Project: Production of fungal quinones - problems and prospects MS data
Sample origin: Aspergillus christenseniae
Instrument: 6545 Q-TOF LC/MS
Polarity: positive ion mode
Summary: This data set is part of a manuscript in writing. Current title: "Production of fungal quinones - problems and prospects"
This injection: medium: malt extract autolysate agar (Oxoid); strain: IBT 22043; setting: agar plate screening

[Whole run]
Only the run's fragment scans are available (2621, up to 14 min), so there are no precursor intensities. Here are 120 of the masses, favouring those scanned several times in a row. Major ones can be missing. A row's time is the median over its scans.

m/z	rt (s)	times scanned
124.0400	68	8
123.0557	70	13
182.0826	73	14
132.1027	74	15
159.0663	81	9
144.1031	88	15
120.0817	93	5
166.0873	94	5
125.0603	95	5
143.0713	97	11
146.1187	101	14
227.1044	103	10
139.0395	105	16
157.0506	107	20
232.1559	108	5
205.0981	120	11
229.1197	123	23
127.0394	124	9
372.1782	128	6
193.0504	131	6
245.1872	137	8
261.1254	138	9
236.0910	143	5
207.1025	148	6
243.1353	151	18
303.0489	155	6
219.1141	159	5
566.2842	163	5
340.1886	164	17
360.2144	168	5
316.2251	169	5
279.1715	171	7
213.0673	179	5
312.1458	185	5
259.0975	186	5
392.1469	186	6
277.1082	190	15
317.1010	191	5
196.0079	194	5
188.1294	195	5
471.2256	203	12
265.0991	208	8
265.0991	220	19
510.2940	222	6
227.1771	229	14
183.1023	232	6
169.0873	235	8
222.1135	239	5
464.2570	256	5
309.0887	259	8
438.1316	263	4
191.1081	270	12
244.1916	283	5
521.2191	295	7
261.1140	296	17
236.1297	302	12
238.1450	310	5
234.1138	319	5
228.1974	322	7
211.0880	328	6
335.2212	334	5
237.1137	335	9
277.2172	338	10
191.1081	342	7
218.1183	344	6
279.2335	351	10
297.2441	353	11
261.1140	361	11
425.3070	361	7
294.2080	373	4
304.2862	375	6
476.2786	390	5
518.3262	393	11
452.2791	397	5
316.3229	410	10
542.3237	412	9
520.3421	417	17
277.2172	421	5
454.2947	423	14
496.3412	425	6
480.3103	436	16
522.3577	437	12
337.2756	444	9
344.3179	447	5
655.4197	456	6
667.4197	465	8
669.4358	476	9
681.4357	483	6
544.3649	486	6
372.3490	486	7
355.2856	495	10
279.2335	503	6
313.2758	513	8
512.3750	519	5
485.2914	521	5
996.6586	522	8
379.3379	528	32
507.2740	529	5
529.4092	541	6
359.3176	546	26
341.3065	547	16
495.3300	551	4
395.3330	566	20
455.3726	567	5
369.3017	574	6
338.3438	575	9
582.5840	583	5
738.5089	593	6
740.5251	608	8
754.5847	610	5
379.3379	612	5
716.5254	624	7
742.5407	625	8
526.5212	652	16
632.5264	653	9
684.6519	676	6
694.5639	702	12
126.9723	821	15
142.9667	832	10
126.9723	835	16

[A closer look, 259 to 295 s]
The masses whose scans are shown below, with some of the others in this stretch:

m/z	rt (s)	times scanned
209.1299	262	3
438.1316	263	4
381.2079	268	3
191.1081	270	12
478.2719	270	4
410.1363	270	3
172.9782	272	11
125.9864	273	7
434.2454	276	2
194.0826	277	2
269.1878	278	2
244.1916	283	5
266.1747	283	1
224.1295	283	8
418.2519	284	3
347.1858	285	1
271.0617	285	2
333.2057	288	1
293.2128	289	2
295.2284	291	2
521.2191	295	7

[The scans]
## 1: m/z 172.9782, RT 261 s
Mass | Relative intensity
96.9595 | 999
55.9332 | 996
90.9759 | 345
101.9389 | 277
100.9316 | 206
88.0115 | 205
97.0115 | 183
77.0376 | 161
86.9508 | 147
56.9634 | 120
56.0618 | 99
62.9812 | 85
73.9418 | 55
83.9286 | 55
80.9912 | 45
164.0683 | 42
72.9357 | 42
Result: Reads as inorganic or metal-containing ion. Confidence 0.80.

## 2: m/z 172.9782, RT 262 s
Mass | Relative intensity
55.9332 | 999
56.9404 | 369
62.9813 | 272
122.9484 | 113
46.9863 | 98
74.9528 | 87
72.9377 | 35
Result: Reads as inorganic or metal-containing ion. Confidence 0.80.

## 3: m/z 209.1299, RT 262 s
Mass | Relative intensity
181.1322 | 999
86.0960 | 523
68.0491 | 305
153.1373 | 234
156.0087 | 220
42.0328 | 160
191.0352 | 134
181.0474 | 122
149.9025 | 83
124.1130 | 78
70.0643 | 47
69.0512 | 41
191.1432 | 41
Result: The ion is C11H17N2O2+. Confidence 0.96.
Fragment ions:
42.0328 C2H4N+
68.0491 C4H6N+
70.0643 C4H8N+
86.0960 C5H12N+
153.1373 C9H17N2+ loss of C2O2
181.1322 C10H17N2O+ loss of CO

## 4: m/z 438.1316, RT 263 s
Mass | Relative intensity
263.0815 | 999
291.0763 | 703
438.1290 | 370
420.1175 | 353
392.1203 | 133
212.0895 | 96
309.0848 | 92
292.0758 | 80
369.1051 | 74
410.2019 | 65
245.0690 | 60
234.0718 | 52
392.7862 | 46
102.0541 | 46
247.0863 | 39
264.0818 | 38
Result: Neutral losses: CH2O2 to 392.1203. Formula candidates: C19H26ClNNaO7+ 0.60. If right, neutral C19H26ClNO7, [M+Na]+. Under C19H26ClNNaO7+: assigned product ions: 420.1175 C19H24ClNNaO6+, 392.1203 C18H24ClNNaO5+, 292.0758 C12H15NNaO6+, 291.0763 C16H16ClO3+, 263.0815 C15H16ClO2+, 245.0690 C13H15ClNaO+, 234.0718 C10H13NNaO4+, 212.0895 C10H14NO4+, 102.0541 C4H8NO2+.

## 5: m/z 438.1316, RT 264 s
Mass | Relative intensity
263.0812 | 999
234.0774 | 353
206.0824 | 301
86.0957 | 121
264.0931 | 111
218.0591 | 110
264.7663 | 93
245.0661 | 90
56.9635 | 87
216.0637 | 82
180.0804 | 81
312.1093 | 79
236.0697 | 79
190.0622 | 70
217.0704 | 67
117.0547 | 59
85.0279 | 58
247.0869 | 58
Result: By mass alone: 117.0547 C5H9O3+, 86.0957 C5H12N+, 85.0279 C4H5O2+.

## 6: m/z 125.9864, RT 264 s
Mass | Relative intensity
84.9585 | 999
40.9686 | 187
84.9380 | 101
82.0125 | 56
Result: Reads as inorganic or metal-containing ion. Confidence 0.65.

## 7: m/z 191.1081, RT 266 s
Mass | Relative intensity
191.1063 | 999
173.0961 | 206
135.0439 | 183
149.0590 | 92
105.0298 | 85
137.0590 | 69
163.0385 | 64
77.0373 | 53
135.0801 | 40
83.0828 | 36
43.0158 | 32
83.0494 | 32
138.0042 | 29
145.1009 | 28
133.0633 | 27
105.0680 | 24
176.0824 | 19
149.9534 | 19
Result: Likely formula C12H14O2 ([M+H]+, ion C12H15O2+). Confidence 0.82.
Possible structures for C12H14O2 [M+H]+ (probability):
Butylphthalide, CCCCC1OC(=O)c2ccccc21 (0.13)
3-propan-2-yl-3,4-dihydroisochromen-1-one, CC(C)C1Cc2ccccc2C(=O)O1 (0.11)
CC12C=CC(=O)C(=CO)C1CC=CC2 (0.05)
3-(2-methylpropyl)-3H-2-benzofuran-1-one, CC(C)CC1OC(=O)c2ccccc21 (0.03)
something else (0.68)
Fragment ions:
77.0373 C6H5+
83.0494 C5H7O+
133.0633 C9H9O+ loss of C3H6O
135.0439 C8H7O2+ loss of C4H8
135.0801 C9H11O+ loss of C3H4O
137.0590 C8H9O2+ loss of C4H6
145.1009 C11H13+ loss of CH2O2
149.0590 C9H9O2+ loss of C3H6
191.1063 C12H15O2+ precursor

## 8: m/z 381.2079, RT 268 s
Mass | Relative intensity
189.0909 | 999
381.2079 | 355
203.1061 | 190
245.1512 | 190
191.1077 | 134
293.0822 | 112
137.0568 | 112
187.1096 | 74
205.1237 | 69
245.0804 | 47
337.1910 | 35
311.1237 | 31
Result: Ion formula probably C24H29O4+. A better scan would help confirm this.

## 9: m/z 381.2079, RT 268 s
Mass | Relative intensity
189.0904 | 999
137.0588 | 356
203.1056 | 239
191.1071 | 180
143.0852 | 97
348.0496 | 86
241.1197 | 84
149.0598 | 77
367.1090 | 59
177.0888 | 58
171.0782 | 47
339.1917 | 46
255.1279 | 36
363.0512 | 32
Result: Ion formula probably C24H29O4+. Confidence 0.79.
Possible structures for C24H28O4 [M+H]+ (probability):
Cc1c(O)ccc(C23CCCC2C2(CCCC2)c2ccc(O)c(C)c2O3)c1O (0.14)
something else (0.86)
Fragment ions:
137.0588 C8H9O2+
143.0852 C11H11+
171.0782 C12H11O+
177.0888 C11H13O2+
189.0904 C12H13O2+
203.1056 C13H15O2+
241.1197 C16H17O2+
339.1917 C22H27O3+ loss of C2H2O

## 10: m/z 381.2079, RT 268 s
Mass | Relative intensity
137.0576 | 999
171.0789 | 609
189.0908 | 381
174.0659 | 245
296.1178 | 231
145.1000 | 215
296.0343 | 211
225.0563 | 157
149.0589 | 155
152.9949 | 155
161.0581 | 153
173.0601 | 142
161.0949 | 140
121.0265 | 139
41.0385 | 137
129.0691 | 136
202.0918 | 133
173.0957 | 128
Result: Ion formula probably C24H29O4+.

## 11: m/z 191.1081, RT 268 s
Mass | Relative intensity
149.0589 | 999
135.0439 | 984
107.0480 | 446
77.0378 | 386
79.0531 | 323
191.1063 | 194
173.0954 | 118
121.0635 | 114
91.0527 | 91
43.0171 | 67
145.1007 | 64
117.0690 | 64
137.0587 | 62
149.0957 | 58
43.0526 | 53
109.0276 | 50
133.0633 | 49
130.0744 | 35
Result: The ion is C12H15O2+. Confidence 1.00.
Fragment ions:
43.0171 C2H3O+
77.0378 C6H5+
79.0531 C6H7+
91.0527 C7H7+
107.0480 C7H7O+ loss of C5H8O
109.0276 C6H5O2+ loss of C6H10
117.0690 C9H9+ loss of C3H6O2
121.0635 C8H9O+ loss of C4H6O
133.0633 C9H9O+ loss of C3H6O
135.0439 C8H7O2+ loss of C4H8
137.0587 C8H9O2+ loss of C4H6
145.1007 C11H13+ loss of CH2O2
149.0589 C9H9O2+ loss of C3H6
149.0957 C10H13O+ loss of C2H2O
173.0954 C12H13O+ loss of H2O
191.1063 C12H15O2+ precursor

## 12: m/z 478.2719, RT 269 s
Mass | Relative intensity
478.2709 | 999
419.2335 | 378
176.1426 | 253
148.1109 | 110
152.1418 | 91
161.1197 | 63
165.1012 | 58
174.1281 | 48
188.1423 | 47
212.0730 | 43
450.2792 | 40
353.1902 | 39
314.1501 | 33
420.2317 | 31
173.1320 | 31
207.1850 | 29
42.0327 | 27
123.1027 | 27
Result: By mass alone: 173.1320 C13H17+, 152.1418 C10H18N+, 148.1109 C10H14N+, 42.0327 C2H4N+.

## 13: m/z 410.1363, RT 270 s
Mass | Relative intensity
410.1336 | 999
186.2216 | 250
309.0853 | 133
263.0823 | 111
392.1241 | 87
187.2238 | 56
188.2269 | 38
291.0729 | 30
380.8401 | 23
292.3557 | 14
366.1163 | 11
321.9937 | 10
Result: The ion is C21H20N3O6+. A better scan would help confirm this.

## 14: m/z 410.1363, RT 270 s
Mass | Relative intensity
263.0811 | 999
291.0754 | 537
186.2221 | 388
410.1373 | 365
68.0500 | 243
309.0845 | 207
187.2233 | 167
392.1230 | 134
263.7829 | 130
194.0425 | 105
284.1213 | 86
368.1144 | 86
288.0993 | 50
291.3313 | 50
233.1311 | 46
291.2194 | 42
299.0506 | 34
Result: Likely formula C21H19N3O6 ([M+H]+, ion C21H20N3O6+). Confidence 0.88.
Fragment ions:
68.0500 C4H6N+
194.0425 C9H8NO4+
233.1311 C18H17+
263.0811 C16H11N2O2+
288.0993 C19H14NO2+
291.0754 C17H11N2O3+
309.0845 C17H13N2O4+
392.1230 C21H18N3O5+ loss of H2O

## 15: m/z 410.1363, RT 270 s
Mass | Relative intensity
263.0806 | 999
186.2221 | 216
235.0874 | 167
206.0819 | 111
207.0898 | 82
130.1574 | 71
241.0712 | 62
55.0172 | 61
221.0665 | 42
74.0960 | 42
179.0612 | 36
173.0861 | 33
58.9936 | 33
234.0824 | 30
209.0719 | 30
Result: Ion formula probably C21H20N3O6+. Confidence 0.62.
Possible structures for C21H19N3O6 [M+H]+ (probability):
O=C(O)CCC(NC(=O)c1cccc(Cc2n[nH]c(=O)c3ccccc23)c1)C(=O)O (in silico) (0.07)
CC(O)C(NC(=O)c1cc2c([nH]c3ccccc32)c(-c2ccc(CO)o2)n1)C(=O)O (in silico) (0.07)
something else (0.86)
Fragment ions:
55.0172 C3H3O+
206.0819 C14H10N2+•
207.0898 C14H11N2+
263.0806 C16H11N2O2+

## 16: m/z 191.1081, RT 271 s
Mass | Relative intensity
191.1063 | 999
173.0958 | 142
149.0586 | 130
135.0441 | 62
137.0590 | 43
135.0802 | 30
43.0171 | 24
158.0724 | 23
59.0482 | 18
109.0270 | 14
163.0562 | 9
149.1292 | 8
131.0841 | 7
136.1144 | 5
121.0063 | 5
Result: Likely formula C12H14O2 ([M+H]+, ion C12H15O2+). Confidence 0.82.
Possible structures for C12H14O2 [M+H]+ (probability):
Butylphthalide, CCCCC1OC(=O)c2ccccc21 (0.33)
3,8-dimethyl-2,5-dihydro-1-benzoxepin-6-ol, CC1=CCc2c(O)cc(C)cc2OC1 (0.09)
2,2,4-trimethylchromen-7-ol, CC1=CC(C)(C)Oc2cc(O)ccc21 (0.08)
something else (0.50)
Fragment ions:
43.0171 C2H3O+
59.0482 C3H7O+
109.0270 C6H5O2+ loss of C6H10
131.0841 C10H11+ loss of C2H4O2
135.0441 C8H7O2+ loss of C4H8
135.0802 C9H11O+ loss of C3H4O
137.0590 C8H9O2+ loss of C4H6
149.0586 C9H9O2+ loss of C3H6
158.0724 C11H10O+•
173.0958 C12H13O+ loss of H2O
191.1063 C12H15O2+ precursor

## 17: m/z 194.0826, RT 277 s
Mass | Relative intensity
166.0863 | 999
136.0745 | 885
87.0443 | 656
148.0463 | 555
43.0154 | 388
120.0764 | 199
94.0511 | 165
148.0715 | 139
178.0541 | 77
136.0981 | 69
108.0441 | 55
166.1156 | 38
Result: Ion formula probably C10H12NO3+. This spectrum alone may not be enough to confirm it.

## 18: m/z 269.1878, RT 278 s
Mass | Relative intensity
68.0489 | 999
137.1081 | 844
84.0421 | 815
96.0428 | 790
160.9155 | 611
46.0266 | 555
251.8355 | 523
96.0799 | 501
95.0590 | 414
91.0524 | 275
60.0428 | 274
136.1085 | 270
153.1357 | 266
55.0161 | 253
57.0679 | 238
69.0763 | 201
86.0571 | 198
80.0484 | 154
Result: Ion formula probably C14H25N2O3+. Some main peaks are unassigned, so the spectrum may be mixed.

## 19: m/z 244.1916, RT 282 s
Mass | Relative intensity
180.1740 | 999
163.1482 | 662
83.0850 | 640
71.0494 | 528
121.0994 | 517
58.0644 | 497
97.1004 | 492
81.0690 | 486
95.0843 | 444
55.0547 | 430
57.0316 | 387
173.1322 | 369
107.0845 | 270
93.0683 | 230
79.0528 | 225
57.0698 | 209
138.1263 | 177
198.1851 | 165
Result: Likely formula C13H25NO3 ([M+H]+, ion C13H26NO3+). Confidence 0.94. Likely class: Fatty Acyls.
Possible structures for C13H25NO3 [M+H]+ (probability):
13-amino-13-oxotridecanoic acid, NC(=O)CCCCCCCCCCCC(=O)O (in silico) (0.19)
something else (0.81)
Fragment ions:
55.0547 C4H7+
57.0698 C4H9+
58.0644 C3H8N+
71.0494 C4H7O+
79.0528 C6H7+
81.0690 C6H9+
83.0850 C6H11+
93.0683 C7H9+
95.0843 C7H11+
97.1004 C7H13+
107.0845 C8H11+
121.0994 C9H13+
138.1263 C9H16N+
173.1322 C13H17+
180.1740 C12H22N+ loss of CH2O2 + H2O

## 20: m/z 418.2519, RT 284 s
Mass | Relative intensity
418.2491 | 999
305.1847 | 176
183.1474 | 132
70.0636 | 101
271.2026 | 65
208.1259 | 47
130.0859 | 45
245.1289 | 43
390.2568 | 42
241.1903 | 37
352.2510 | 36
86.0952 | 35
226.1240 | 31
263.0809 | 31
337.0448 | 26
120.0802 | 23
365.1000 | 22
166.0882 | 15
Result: By mass alone: 130.0859 C6H12NO2+, 120.0802 C8H10N+, 86.0952 C5H12N+.

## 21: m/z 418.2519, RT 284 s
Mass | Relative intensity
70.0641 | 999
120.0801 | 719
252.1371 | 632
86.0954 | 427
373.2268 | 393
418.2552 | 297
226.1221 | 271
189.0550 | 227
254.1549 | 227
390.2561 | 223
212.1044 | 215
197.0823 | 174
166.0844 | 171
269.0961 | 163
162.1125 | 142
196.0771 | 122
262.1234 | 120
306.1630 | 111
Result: Neutral losses: CH3NO to 373.2268. By mass alone: 120.0801 C8H10N+, 86.0954 C5H12N+, 70.0641 C4H8N+.

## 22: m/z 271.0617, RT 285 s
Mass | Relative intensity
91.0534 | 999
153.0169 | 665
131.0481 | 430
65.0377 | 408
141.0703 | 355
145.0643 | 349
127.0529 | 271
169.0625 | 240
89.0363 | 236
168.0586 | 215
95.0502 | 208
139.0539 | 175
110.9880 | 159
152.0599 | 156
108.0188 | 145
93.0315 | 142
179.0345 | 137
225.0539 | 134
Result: The ion is C15H11O5+. Confidence 1.00. Likely class: Isoflavonoids.
Fragment ions:
65.0377 C5H5+
91.0534 C7H7+
127.0529 C10H7+
131.0481 C9H7O+
139.0539 C11H7+
153.0169 C7H5O4+
169.0625 C12H9O+
225.0539 C14H9O3+ loss of CH2O2

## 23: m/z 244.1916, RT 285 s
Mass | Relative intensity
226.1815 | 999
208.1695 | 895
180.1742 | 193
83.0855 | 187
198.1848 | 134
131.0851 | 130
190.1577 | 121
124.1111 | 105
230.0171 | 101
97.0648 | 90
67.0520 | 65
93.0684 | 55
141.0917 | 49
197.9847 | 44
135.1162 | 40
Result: The ion is C13H26NO3+. A better scan would help confirm this.

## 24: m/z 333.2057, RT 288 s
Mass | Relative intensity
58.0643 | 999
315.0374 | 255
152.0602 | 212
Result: The ion is C18H30NaO4+. Another ion of the same compound would help confirm this. Some main peaks are unassigned, so the spectrum may be mixed.

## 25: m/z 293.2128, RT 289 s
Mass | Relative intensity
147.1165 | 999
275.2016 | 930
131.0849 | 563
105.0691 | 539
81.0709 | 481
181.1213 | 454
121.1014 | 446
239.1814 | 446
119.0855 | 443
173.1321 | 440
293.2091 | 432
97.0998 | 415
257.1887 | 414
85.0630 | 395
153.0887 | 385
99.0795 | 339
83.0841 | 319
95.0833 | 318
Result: The ion is C18H29O3+. Confidence 0.99.
Fragment ions:
83.0841 C6H11+
97.0998 C7H13+
99.0795 C6H11O+
105.0691 C8H9+
119.0855 C9H11+
131.0849 C10H11+
147.1165 C11H15+
173.1321 C13H17+
181.1213 C11H17O2+
257.1887 C18H25O+ loss of 2 H2O
293.2091 C18H29O3+ precursor

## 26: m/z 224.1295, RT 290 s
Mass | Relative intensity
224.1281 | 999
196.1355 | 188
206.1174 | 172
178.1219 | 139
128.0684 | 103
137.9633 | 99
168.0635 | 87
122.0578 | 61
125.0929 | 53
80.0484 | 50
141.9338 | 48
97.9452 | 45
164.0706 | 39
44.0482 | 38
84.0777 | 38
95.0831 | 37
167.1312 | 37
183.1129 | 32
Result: Ion formula probably C12H18NO3+.

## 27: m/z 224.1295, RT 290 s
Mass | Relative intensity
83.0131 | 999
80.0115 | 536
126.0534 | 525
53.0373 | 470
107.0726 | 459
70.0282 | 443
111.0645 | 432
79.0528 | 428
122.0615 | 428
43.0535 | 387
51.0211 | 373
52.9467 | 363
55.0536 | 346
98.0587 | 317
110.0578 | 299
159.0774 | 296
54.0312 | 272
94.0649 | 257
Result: Ion formula probably C12H18NO3+. Confidence 0.80.
Fragment ions:
43.0535 C3H7+
53.0373 C4H5+
55.0536 C4H7+
70.0282 C3H4NO+
79.0528 C6H7+
83.0131 C4H3O2+
94.0649 C6H8N+
98.0587 C5H8NO+
107.0726 C7H9N+•
126.0534 C6H8NO2+ loss of C6H10O

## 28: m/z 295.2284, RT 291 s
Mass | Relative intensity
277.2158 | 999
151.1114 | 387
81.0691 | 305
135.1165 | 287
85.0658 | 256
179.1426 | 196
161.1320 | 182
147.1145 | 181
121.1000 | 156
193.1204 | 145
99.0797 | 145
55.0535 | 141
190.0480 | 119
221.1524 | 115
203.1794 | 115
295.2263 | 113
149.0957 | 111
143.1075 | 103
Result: The ion is C18H31O3+. Confidence 1.00.
Fragment ions:
55.0535 C4H7+
81.0691 C6H9+
99.0797 C6H11O+
121.1000 C9H13+
135.1165 C10H15+
149.0957 C10H13O+
151.1114 C10H15O+
161.1320 C12H17+
179.1426 C12H19O+
193.1204 C12H17O2+
221.1524 C14H21O2+ loss of C4H10O
277.2158 C18H29O2+ loss of H2O
295.2263 C18H31O3+ precursor

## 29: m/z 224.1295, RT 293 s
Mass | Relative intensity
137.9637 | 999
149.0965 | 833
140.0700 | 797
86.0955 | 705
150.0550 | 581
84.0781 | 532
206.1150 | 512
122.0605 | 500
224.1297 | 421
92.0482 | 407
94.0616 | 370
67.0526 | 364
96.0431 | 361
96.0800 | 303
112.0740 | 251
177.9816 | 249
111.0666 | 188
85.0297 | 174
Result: Ion formula probably C12H18NO3+.

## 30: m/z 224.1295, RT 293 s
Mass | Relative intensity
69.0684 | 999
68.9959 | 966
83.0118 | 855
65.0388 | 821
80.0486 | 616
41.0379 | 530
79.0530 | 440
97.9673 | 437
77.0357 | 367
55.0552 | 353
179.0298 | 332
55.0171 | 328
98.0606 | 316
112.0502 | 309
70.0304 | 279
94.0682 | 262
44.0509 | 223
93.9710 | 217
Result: Ion formula probably C12H18NO3+. Confidence 0.75.
Fragment ions:
41.0379 C3H5+
55.0171 C3H3O+
65.0388 C5H5+
68.9959 C3HO2+
69.0684 C5H9+
79.0530 C6H7+
80.0486 C5H6N+
83.0118 C4H3O2+

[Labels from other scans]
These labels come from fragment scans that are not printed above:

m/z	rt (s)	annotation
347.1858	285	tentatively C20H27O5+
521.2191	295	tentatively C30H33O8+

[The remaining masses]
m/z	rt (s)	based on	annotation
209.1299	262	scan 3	C11H17N2O2+
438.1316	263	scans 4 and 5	not assigned
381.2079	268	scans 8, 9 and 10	tentatively C24H29O4+
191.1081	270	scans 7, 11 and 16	probably C12H14O2 [M+H]+
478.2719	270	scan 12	not assigned
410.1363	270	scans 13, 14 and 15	probably C21H19N3O6 [M+H]+
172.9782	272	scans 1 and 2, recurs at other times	probably an inorganic or metal-containing ion (perhaps background, or a peak's tail)
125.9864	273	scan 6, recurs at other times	probably an inorganic or metal-containing ion (perhaps background, or a peak's tail)
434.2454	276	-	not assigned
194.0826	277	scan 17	tentatively C10H12NO3+
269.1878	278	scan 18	tentatively C14H25N2O3+ (the spectrum may be mixed)
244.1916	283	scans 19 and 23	probably C13H25NO3 [M+H]+
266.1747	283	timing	probably [M+Na]+ of the molecule that gives 244.1916 (C13H25NO3)
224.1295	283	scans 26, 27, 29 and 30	tentatively C12H18NO3+
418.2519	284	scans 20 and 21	not assigned
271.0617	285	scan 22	C15H11O5+
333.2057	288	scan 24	probably C18H30NaO4+ (the spectrum may be mixed)
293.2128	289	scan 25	C18H29O3+
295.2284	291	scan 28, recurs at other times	C18H31O3+ (perhaps background, or a peak's tail)

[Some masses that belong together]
- At 283 s, 2 masses probably come from one molecule, C13H25NO3: 244.1916 [M+H]+ and 266.1747 [M+Na]+.